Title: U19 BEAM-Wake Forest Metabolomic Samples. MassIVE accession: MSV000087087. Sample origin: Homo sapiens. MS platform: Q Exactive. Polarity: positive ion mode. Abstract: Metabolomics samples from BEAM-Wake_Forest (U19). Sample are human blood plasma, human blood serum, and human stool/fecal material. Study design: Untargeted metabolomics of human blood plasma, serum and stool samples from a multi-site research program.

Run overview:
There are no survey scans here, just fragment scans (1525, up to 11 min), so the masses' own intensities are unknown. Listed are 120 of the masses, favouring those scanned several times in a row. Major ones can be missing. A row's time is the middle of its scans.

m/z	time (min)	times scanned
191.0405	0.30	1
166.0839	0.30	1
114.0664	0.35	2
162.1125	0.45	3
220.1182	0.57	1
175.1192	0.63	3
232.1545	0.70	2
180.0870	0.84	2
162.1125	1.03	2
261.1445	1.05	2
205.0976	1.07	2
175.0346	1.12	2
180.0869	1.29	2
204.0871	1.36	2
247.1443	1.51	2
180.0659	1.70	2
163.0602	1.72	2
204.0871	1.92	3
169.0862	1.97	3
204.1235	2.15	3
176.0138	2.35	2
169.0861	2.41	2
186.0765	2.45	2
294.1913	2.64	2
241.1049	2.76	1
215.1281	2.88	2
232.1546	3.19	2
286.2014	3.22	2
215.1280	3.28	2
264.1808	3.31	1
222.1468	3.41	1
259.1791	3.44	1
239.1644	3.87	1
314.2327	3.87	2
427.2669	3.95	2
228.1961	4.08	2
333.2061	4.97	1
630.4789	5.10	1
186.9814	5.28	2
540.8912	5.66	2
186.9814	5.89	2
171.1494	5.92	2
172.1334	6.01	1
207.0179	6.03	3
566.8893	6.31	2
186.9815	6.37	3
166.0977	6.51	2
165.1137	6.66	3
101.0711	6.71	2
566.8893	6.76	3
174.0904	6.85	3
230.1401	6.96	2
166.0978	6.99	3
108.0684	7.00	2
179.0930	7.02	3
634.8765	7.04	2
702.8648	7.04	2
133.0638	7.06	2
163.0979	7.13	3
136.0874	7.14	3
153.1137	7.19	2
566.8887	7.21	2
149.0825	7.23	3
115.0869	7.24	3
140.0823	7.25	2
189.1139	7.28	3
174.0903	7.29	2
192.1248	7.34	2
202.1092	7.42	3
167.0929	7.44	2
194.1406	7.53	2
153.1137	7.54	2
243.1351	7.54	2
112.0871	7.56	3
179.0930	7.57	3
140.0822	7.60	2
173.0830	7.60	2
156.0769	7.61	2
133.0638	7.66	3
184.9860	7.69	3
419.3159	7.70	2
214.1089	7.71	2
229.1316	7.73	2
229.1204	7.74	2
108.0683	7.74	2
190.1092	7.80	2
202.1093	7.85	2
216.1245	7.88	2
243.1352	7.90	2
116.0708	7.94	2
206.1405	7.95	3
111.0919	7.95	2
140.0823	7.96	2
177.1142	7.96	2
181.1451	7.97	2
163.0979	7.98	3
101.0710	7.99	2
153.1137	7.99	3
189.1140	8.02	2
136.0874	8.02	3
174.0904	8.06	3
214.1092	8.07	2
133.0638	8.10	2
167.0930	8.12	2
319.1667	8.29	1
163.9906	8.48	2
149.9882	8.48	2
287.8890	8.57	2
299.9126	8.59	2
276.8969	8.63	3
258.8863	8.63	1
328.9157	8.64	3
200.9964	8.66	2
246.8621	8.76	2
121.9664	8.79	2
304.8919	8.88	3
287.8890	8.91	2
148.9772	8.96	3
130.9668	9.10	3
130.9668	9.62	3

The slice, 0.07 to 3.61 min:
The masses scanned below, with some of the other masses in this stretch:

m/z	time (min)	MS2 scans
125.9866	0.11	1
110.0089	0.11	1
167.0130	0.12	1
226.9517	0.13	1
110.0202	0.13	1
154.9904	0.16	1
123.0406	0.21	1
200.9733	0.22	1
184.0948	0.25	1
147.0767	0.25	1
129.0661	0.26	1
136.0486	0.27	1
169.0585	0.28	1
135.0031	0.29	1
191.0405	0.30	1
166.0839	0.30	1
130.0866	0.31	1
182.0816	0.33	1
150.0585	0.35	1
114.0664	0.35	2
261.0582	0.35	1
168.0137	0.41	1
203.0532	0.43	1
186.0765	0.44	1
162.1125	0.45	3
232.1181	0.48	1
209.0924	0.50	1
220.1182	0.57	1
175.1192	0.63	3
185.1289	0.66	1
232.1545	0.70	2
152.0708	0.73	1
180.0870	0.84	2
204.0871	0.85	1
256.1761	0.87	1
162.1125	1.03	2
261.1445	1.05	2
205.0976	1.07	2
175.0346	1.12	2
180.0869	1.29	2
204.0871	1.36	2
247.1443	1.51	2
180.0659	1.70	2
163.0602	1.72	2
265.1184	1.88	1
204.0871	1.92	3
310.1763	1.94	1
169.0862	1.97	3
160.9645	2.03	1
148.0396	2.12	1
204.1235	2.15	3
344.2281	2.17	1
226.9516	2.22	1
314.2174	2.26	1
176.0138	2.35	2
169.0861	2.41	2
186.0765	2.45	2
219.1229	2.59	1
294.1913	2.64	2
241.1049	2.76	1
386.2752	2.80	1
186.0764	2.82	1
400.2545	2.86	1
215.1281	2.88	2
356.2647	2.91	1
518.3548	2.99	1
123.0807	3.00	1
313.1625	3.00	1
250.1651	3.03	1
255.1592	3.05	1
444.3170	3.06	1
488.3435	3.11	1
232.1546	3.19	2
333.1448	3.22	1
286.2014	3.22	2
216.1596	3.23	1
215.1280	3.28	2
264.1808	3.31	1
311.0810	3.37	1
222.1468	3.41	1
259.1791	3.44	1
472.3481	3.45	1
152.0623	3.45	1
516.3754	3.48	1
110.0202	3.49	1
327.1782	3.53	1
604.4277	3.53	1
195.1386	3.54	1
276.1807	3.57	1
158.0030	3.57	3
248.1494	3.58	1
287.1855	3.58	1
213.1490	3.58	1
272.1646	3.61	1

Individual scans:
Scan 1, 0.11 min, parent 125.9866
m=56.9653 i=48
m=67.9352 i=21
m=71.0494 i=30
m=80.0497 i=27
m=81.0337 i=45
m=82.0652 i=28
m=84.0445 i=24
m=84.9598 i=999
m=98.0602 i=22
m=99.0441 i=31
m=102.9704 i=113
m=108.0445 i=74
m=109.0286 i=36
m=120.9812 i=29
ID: Likely calcium adduct ion: CaC3H4NO2+.

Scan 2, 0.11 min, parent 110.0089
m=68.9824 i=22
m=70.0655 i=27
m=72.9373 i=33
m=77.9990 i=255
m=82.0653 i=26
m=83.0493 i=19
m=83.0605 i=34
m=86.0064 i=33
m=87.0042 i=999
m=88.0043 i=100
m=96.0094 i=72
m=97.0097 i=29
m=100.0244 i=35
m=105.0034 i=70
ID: Likely magnesium adduct ion: MgC3H4NO2+.

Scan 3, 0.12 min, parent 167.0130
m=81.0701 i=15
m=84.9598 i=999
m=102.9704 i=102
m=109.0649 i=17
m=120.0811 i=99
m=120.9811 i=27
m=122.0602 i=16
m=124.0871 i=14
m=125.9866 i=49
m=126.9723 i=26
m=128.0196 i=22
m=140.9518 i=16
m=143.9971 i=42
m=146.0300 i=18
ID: Likely calcium adduct ion: CaC5H7N2O2+.

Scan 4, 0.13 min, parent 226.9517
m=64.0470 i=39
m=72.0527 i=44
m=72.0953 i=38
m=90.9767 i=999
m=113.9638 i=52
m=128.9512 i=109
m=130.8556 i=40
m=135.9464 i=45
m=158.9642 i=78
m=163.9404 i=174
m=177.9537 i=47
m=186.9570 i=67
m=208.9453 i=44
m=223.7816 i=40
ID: Reads as salt cluster ion.

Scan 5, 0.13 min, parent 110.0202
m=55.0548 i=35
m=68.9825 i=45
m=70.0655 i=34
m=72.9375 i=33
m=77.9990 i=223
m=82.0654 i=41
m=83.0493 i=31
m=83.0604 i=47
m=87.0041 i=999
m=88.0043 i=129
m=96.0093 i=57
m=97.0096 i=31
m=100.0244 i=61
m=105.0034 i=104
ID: Reads as inorganic or metal-containing ion.

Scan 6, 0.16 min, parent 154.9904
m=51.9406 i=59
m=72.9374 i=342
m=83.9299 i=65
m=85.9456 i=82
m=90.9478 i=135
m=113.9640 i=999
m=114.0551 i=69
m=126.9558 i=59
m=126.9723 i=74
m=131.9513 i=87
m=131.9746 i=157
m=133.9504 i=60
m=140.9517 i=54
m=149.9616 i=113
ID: Reads as inorganic or metal-containing ion.

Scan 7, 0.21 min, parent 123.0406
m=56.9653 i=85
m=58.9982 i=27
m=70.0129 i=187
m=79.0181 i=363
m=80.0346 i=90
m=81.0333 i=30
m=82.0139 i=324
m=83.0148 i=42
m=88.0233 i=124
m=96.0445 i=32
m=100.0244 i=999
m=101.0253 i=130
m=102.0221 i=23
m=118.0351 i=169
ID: Likely magnesium adduct ion: MgC4H7N2O+. A better scan would help confirm this.

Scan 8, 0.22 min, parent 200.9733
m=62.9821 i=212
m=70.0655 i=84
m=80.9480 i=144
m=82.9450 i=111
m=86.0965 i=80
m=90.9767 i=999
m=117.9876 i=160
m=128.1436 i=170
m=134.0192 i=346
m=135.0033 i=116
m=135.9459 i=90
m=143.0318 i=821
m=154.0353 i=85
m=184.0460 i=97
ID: Unassigned.

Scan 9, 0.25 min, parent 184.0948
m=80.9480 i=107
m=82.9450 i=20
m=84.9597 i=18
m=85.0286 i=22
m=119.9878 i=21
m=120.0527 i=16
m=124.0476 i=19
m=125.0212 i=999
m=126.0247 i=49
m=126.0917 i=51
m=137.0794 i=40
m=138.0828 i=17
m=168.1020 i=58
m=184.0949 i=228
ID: Ion formula probably C7H15NNaO3+.
Peak formulas, by exact mass:
125.0212: C4H6NaO3+ (loss of C3H9N)
126.0917: C7H12NO+
184.0949: C7H15NNaO3+ precursor

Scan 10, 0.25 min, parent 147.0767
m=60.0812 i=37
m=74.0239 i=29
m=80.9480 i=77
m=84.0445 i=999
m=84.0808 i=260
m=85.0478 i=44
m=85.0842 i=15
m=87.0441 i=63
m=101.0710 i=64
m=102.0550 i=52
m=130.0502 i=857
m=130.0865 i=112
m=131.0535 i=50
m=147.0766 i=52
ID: Glutamine, C5H10N2O3, [M+H]+, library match (level 2). SMILES N=C(O)CCC(N)C(=O)O.
Peak formulas, by exact mass:
84.0445: C4H6NO+ (loss of CH5NO2)
101.0710: C4H9N2O+ (loss of CH2O2)
102.0550: C4H8NO2+ (loss of CH3NO)
130.0502: C5H8NO3+ (loss of NH3)
147.0766: C5H11N2O3+ precursor

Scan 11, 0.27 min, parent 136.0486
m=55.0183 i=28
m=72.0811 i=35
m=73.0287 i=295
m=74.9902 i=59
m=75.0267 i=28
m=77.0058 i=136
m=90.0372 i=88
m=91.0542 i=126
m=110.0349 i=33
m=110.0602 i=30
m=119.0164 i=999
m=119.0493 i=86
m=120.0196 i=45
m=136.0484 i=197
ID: By mass alone: 73.0287 C3H5O2+.

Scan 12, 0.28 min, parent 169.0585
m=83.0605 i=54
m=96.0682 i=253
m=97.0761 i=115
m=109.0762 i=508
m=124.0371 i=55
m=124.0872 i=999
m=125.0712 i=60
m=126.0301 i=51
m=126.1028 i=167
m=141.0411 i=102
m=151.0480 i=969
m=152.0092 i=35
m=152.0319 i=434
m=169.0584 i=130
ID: Elutes with scan 10, and together they fit one molecule, C5H10N2O3, as [M+H]+ there and [M+Na]+ here. That would make the ion C5H10N2NaO3+.

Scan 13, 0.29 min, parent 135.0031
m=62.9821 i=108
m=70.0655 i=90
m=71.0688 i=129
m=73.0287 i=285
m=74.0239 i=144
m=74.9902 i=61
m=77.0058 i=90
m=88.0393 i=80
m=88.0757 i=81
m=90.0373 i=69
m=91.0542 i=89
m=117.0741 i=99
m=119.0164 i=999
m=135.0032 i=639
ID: Unassigned.

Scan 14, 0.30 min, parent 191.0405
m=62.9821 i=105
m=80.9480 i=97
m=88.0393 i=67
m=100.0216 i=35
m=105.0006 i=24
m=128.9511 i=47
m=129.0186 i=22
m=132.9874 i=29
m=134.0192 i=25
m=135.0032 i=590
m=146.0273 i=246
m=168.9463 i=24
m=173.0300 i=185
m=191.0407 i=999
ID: Comes out with scan 10, and together they fit one molecule, C5H10N2O3, as [M+H]+ there and [M+2Na-H]+ here. Without that clue: Losses from the precursor: H2O to 173.0300.

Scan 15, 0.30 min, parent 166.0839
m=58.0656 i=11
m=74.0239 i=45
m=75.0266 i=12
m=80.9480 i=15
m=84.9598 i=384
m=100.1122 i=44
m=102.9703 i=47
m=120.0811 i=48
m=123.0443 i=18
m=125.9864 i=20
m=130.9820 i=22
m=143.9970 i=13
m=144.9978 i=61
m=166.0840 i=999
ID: Ion formula C7H13NNaO2+; adduct and structure open. This ion alone may not settle the call.

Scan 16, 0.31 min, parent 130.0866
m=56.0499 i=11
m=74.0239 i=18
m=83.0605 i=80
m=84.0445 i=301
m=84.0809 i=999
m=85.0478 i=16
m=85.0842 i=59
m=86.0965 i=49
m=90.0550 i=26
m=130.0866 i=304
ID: Tentatively Pipecolic acid, O=C(O)C1CCCCN1 (C6H11NO2, [M+H]+). Class: Carboxylic acids and derivatives.
Peak formulas, by exact mass:
84.0445: C4H6NO+ (loss of C2H6O)
84.0809: C5H10N+ (loss of CH2O2)
86.0965: C5H12N+ (loss of CO2)
130.0866: C6H12NO2+ precursor
Ranked candidates for C6H11NO2 [M+H]+:
69% Pipecolic acid, O=C(O)C1CCCCN1
31% not listed

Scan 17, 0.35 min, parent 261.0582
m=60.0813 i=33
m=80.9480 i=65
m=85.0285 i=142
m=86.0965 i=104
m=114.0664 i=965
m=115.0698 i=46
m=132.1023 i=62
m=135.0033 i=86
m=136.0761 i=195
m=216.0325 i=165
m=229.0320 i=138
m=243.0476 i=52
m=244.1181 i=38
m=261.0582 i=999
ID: Losses from the precursor: CH4O to 229.0320. By mass alone: 114.0664 C4H8N3O+, 85.0285 C4H5O2+.

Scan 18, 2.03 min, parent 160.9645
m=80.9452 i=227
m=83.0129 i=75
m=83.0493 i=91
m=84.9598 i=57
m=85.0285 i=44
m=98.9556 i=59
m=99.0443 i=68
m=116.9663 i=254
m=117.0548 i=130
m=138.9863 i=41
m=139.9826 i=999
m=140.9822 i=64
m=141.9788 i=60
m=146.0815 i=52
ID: Reads as inorganic or metal-containing ion.

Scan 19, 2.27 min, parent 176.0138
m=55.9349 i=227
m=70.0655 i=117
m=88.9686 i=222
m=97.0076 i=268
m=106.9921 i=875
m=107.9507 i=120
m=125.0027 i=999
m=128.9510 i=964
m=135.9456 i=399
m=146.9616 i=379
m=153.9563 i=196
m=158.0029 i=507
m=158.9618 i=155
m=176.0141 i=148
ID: Losses from the precursor: H2O to 158.0029, C5H8 to 107.9507.

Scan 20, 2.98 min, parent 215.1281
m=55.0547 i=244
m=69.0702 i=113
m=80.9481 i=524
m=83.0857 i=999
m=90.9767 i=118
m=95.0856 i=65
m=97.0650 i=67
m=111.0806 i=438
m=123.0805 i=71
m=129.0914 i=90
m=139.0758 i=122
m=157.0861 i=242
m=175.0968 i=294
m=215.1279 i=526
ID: Likely formula C11H18O4 ([M+H]+, ion C11H19O4+).
Peak formulas, by exact mass:
55.0547: C4H7+ (loss of C7H12O4)
69.0702: C5H9+ (loss of C6H10O4)
83.0857: C6H11+ (loss of C5H8O4)
95.0856: C7H11+ (loss of C4H8O4)
97.0650: C6H9O+ (loss of C5H10O3)
111.0806: C7H11O+ (loss of C4H8O3)
123.0805: C8H11O+ (loss of C3H8O3)
129.0914: C7H13O2+ (loss of C4H6O2)
139.0758: C8H11O2+ (loss of C3H8O2)
157.0861: C8H13O3+ (loss of C3H6O)
175.0968: C8H15O4+ (loss of C3H4)
215.1279: C11H19O4+ precursor
Ranked candidates for C11H18O4 [M+H]+:
20% 2-methyl-1,4-dioxacyclododecane-5,12-dione, CC1COC(=O)CCCCCCC(=O)O1
18% 1,5-dioxacyclotridecane-6,13-dione, O=C1CCCCCCC(=O)OCCCO1
62% not listed

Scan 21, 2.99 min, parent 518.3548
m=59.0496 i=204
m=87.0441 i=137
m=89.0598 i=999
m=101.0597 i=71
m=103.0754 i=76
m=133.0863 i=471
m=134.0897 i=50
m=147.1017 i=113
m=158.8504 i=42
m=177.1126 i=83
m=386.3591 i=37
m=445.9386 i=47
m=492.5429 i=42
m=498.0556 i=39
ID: Likely formula C23H48O11 ([M+NH4]+, ion C23H52NO11+).
Peak formulas, by exact mass:
59.0496: C3H7O+
87.0441: C4H7O2+
89.0598: C4H9O2+
101.0597: C5H9O2+
103.0754: C5H11O2+
133.0863: C6H13O3+
147.1017: C7H15O3+
177.1126: C8H17O4+

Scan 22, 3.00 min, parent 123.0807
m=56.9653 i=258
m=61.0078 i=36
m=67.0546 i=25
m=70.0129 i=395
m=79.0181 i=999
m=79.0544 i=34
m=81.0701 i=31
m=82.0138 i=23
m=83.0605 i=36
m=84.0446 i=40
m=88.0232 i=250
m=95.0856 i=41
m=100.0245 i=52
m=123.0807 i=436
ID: Likely formula C8H10O ([M+H]+, ion C8H11O+).
Peak formulas, by exact mass:
79.0181: C5H3O+ (loss of C3H8)
95.0856: C7H11+ (loss of CO)
123.0807: C8H11O+ precursor

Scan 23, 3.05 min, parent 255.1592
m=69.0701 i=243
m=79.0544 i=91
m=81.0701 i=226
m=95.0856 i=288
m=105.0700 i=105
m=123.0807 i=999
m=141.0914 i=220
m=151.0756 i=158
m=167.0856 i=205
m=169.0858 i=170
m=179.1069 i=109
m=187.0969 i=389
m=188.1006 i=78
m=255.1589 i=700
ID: Ion formula C14H23O4+; adduct and structure open.
Peak formulas, by exact mass:
69.0701: C5H9+ (loss of C9H14O4)
79.0544: C6H7+ (loss of C8H16O4)
81.0701: C6H9+ (loss of C8H14O4)
95.0856: C7H11+ (loss of C7H12O4)
105.0700: C8H9+ (loss of C6H14O4)
123.0807: C8H11O+ (loss of C6H12O3)
141.0914: C8H13O2+ (loss of C6H10O2)
151.0756: C9H11O2+ (loss of C5H12O2)
167.0856: C13H11+
169.0858: C9H13O3+ (loss of C5H10O)
179.1069: C11H15O2+ (loss of C3H8O2)
187.0969: C9H15O4+ (loss of C5H8)
255.1589: C14H23O4+ precursor

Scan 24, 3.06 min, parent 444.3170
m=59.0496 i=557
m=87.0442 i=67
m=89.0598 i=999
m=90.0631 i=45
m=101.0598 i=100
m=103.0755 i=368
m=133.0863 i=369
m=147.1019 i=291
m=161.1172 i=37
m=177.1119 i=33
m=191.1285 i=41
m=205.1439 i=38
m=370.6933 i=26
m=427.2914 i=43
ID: Likely formula C20H42O9 ([M+NH4]+, ion C20H46NO9+). Class: Organooxygen compounds.
Peak formulas, by exact mass:
59.0496: C3H7O+
87.0442: C4H7O2+
89.0598: C4H9O2+
101.0598: C5H9O2+
103.0755: C5H11O2+
133.0863: C6H13O3+
147.1019: C7H15O3+
191.1285: C9H19O4+
427.2914: C20H43O9+ (loss of NH3)

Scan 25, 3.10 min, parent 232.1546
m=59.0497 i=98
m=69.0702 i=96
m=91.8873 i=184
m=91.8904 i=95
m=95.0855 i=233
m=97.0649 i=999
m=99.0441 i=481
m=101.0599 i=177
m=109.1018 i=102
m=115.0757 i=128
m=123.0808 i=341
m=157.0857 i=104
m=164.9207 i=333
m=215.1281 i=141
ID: Ion formula C11H22NO4+; adduct and structure open.
Peak formulas, by exact mass:
59.0497: C3H7O+ (loss of C8H15NO3)
69.0702: C5H9+ (loss of C6H13NO4)
95.0855: C7H11+ (loss of C4H11NO4)
97.0649: C6H9O+ (loss of C5H13NO3)
99.0441: C5H7O2+ (loss of C6H15NO2)
101.0599: C5H9O2+ (loss of C6H13NO2)
109.1018: C8H13+ (loss of C3H9NO4)
115.0757: C6H11O2+ (loss of C5H11NO2)
123.0808: C8H11O+
157.0857: C8H13O3+ (loss of C3H9NO)
215.1281: C11H19O4+ (loss of NH3)

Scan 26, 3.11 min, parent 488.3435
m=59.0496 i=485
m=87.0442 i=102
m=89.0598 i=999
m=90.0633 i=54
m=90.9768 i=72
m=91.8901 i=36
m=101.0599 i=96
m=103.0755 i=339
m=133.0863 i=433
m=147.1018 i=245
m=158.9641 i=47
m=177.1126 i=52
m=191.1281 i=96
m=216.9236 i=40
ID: Likely formula C22H46O10 ([M+NH4]+, ion C22H50NO10+). Class: Organooxygen compounds.
Peak formulas, by exact mass:
59.0496: C3H7O+
87.0442: C4H7O2+
89.0598: C4H9O2+
101.0599: C5H9O2+
103.0755: C5H11O2+
133.0863: C6H13O3+
147.1018: C7H15O3+
177.1126: C8H17O4+
191.1281: C9H19O4+
Ranked candidates for C22H46O10 [M+NH4]+:
28% CCCOCCOCCOCCOCCOCCOCCOCCOCCOCCOC
11% COCCOCCOCCOCCOCCOCCOCCOCCOCCOC(C)C
61% not listed

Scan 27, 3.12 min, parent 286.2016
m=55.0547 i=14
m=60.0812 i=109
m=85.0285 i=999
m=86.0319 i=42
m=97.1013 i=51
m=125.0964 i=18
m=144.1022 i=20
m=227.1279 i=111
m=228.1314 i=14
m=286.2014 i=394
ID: Ion formula C15H28NO4+; adduct and structure open. Class: Fatty Acyls.
Peak formulas, by exact mass:
60.0812: C3H10N+
85.0285: C4H5O2+
97.1013: C7H13+ (loss of C8H15NO4)
227.1279: C12H19O4+ (loss of C3H9N)
286.2014: C15H28NO4+ precursor

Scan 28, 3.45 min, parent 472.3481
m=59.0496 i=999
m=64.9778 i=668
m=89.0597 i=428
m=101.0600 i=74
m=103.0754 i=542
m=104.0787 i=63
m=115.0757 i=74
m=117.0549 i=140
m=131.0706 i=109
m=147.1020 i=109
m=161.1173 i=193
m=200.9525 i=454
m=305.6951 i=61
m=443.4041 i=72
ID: Likely formula C22H46O9 ([M+NH4]+, ion C22H50NO9+).
Peak formulas, by exact mass:
59.0496: C3H7O+
89.0597: C4H9O2+
101.0600: C5H9O2+
103.0754: C5H11O2+
115.0757: C6H11O2+
117.0549: C5H9O3+
131.0706: C6H11O3+
147.1020: C7H15O3+
161.1173: C8H17O3+

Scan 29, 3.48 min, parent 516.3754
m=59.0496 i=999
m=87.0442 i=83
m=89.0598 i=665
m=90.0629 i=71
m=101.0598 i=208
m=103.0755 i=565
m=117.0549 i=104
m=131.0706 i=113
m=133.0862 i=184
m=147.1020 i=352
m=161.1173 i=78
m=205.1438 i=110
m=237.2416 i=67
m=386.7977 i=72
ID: Likely formula C24H50O10 ([M+NH4]+, ion C24H54NO10+). A better scan would help confirm this.
Peak formulas, by exact mass:
59.0496: C3H7O+
87.0442: C4H7O2+
89.0598: C4H9O2+
101.0598: C5H9O2+
103.0755: C5H11O2+
117.0549: C5H9O3+
131.0706: C6H11O3+
133.0862: C6H13O3+
147.1020: C7H15O3+
161.1173: C8H17O3+
205.1438: C10H21O4+

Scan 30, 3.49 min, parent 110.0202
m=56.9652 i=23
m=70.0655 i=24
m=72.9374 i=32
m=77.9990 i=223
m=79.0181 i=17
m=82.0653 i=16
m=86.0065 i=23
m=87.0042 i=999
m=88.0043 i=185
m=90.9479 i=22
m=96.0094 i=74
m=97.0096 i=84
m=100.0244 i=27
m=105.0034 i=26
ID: Reads as inorganic or metal-containing ion.

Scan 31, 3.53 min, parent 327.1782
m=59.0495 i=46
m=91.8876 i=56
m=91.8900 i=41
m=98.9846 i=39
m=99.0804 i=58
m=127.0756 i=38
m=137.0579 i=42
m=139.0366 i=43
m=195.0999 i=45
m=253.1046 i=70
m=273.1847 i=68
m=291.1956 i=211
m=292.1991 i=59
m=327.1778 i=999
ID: Ion formula probably C15H28NaO6+. A better scan would help confirm this.

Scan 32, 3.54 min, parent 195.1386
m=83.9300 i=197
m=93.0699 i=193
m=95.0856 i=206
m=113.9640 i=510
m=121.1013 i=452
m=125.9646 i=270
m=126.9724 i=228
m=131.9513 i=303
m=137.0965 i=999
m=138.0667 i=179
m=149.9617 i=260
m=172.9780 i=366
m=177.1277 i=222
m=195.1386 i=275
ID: Likely formula C12H18O2 ([M+H]+, ion C12H19O2+).

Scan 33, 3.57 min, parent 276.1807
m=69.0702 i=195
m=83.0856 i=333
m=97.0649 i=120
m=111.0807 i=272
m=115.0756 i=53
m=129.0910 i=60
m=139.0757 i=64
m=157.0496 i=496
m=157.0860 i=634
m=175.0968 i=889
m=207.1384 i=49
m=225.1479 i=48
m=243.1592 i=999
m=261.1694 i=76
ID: Ion formula C13H26NO5+; adduct and structure open.
Peak formulas, by exact mass:
69.0702: C5H9+
83.0856: C6H11+ (loss of C7H15NO5)
97.0649: C6H9O+ (loss of C7H17NO4)
111.0807: C7H11O+ (loss of C6H15NO4)
115.0756: C6H11O2+ (loss of C7H15NO3)
129.0910: C7H13O2+ (loss of C6H13NO3)
139.0757: C8H11O2+
157.0860: C8H13O3+ (loss of C5H13NO2)
175.0968: C8H15O4+ (loss of C5H11NO)

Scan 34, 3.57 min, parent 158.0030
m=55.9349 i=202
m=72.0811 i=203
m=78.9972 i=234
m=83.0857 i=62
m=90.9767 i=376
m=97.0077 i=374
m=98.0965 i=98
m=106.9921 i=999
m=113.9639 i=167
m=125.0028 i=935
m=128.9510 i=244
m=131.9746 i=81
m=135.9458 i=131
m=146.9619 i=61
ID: No annotation.

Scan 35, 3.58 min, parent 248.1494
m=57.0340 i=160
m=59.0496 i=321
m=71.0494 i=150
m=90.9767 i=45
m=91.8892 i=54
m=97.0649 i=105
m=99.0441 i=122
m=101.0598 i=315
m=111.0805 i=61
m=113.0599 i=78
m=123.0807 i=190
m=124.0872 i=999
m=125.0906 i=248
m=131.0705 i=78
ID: Ion formula probably C11H22NO5+. A better scan would help confirm this.
Peak formulas, by exact mass:
57.0340: C3H5O+ (loss of C8H17NO4)
59.0496: C3H7O+ (loss of C8H15NO4)
71.0494: C4H7O+ (loss of C7H15NO4)
97.0649: C6H9O+ (loss of C5H13NO4)
99.0441: C5H7O2+ (loss of C6H15NO3)
101.0598: C5H9O2+ (loss of C6H13NO3)
111.0805: C7H11O+ (loss of C4H11NO4)
113.0599: C6H9O2+ (loss of C5H13NO3)
123.0807: C8H11O+
131.0705: C6H11O3+ (loss of C5H11NO2)

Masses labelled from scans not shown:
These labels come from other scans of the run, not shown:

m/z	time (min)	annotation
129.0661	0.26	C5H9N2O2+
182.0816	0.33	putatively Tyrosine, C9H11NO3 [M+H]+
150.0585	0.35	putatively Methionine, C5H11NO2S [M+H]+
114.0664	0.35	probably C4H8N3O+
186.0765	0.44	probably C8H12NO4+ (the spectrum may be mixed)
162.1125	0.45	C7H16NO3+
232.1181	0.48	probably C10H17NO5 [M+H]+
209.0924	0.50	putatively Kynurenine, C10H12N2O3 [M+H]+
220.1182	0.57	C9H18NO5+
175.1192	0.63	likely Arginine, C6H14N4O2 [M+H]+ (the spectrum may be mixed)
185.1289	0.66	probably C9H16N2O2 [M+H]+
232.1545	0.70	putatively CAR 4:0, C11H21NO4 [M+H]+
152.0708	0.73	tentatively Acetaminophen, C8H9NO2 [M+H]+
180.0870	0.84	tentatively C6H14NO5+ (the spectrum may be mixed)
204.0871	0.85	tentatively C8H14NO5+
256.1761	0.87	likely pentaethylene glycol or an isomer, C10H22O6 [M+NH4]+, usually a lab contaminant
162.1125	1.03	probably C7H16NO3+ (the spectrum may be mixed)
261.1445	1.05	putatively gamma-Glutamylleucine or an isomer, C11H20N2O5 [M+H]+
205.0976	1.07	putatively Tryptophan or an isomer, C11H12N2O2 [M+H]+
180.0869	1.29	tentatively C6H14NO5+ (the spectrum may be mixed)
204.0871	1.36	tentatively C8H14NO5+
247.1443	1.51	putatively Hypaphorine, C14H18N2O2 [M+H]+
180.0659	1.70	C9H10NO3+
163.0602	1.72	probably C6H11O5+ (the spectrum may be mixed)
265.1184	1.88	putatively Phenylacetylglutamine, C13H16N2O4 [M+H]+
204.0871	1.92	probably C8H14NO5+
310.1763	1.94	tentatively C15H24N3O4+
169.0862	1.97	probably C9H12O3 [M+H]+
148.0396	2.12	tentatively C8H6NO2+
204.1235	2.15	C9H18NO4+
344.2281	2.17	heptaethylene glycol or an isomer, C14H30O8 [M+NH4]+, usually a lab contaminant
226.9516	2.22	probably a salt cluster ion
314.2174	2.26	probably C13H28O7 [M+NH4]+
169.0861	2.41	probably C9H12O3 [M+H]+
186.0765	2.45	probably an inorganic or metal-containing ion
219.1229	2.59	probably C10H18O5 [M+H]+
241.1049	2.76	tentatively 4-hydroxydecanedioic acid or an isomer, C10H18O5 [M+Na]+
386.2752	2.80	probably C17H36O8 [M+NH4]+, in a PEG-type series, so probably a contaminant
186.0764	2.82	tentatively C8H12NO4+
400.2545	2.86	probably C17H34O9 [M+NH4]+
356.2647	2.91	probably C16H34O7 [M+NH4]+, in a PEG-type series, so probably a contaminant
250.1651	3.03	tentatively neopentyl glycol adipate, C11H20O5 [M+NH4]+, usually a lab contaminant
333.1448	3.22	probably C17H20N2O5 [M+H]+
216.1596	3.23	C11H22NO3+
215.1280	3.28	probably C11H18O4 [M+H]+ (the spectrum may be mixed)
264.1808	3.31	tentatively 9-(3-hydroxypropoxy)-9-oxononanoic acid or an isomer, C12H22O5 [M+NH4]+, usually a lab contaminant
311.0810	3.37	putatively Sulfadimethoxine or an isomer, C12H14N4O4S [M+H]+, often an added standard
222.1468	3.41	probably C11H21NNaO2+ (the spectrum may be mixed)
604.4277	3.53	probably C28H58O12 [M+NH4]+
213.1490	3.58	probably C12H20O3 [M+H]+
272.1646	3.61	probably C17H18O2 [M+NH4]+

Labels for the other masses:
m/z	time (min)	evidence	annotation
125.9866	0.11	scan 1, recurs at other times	probably a calcium adduct ion (perhaps background, or a peak's tail)
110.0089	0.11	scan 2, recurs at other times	probably a magnesium adduct ion (perhaps background, or a peak's tail)
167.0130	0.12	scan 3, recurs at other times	probably a calcium adduct ion (perhaps background, or a peak's tail)
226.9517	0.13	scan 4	probably a salt cluster ion
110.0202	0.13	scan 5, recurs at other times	probably an inorganic or metal-containing ion (perhaps background, or a peak's tail)
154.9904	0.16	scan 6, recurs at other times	probably an inorganic or metal-containing ion (perhaps background, or a peak's tail)
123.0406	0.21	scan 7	probably a magnesium adduct ion
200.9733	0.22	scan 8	no label
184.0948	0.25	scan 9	tentatively C7H15NNaO3+
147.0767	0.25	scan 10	putatively Glutamine, C5H10N2O3 [M+H]+
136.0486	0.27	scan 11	no label
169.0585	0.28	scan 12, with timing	probably [M+Na]+ of the molecule that gives 147.0767 (putatively Glutamine)
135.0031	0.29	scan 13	no label
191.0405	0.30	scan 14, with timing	probably [M+2Na-H]+ of the molecule that gives 147.0767 (putatively Glutamine)
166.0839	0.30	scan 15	probably C7H13NNaO2+
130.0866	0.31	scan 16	tentatively Pipecolic acid, C6H11NO2 [M+H]+
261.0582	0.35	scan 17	no label
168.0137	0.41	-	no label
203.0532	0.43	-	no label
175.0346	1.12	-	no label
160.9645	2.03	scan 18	probably an inorganic or metal-containing ion
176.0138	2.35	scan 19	no label
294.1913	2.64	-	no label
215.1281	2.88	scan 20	probably C11H18O4 [M+H]+
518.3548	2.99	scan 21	probably C23H48O11 [M+NH4]+, in a PEG-type series, so probably a contaminant
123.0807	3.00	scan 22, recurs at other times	probably C8H10O [M+H]+ (perhaps background, or a peak's tail)
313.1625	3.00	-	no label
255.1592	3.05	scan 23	C14H23O4+
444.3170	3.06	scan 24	probably C20H42O9 [M+NH4]+, in a PEG-type series, so probably a contaminant
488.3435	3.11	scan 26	probably C22H46O10 [M+NH4]+, in a PEG-type series, so probably a contaminant
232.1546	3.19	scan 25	C11H22NO4+
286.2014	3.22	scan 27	C15H28NO4+
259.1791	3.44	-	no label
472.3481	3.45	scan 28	probably C22H46O9 [M+NH4]+
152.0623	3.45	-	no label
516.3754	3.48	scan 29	probably C24H50O10 [M+NH4]+
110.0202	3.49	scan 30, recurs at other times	probably an inorganic or metal-containing ion (perhaps background, or a peak's tail)
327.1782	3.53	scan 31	tentatively C15H28NaO6+
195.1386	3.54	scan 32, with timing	probably [M+H-H2O]+ of the molecule that gives 213.1490 (C12H20O3)
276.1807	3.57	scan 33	C13H26NO5+
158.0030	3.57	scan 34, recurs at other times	no label (perhaps background, or a peak's tail)
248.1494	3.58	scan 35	tentatively C11H22NO5+
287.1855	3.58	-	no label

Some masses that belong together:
- At 0.25 min, 3 masses probably come from one molecule, putatively Glutamine (C5H10N2O3): 147.0767 [M+H]+, 169.0585 [M+Na]+ and 191.0405 [M+2Na-H]+.
- At 3.58 min, 2 masses probably come from one molecule, C12H20O3: 213.1490 [M+H]+ and 195.1386 [M+H-H2O]+.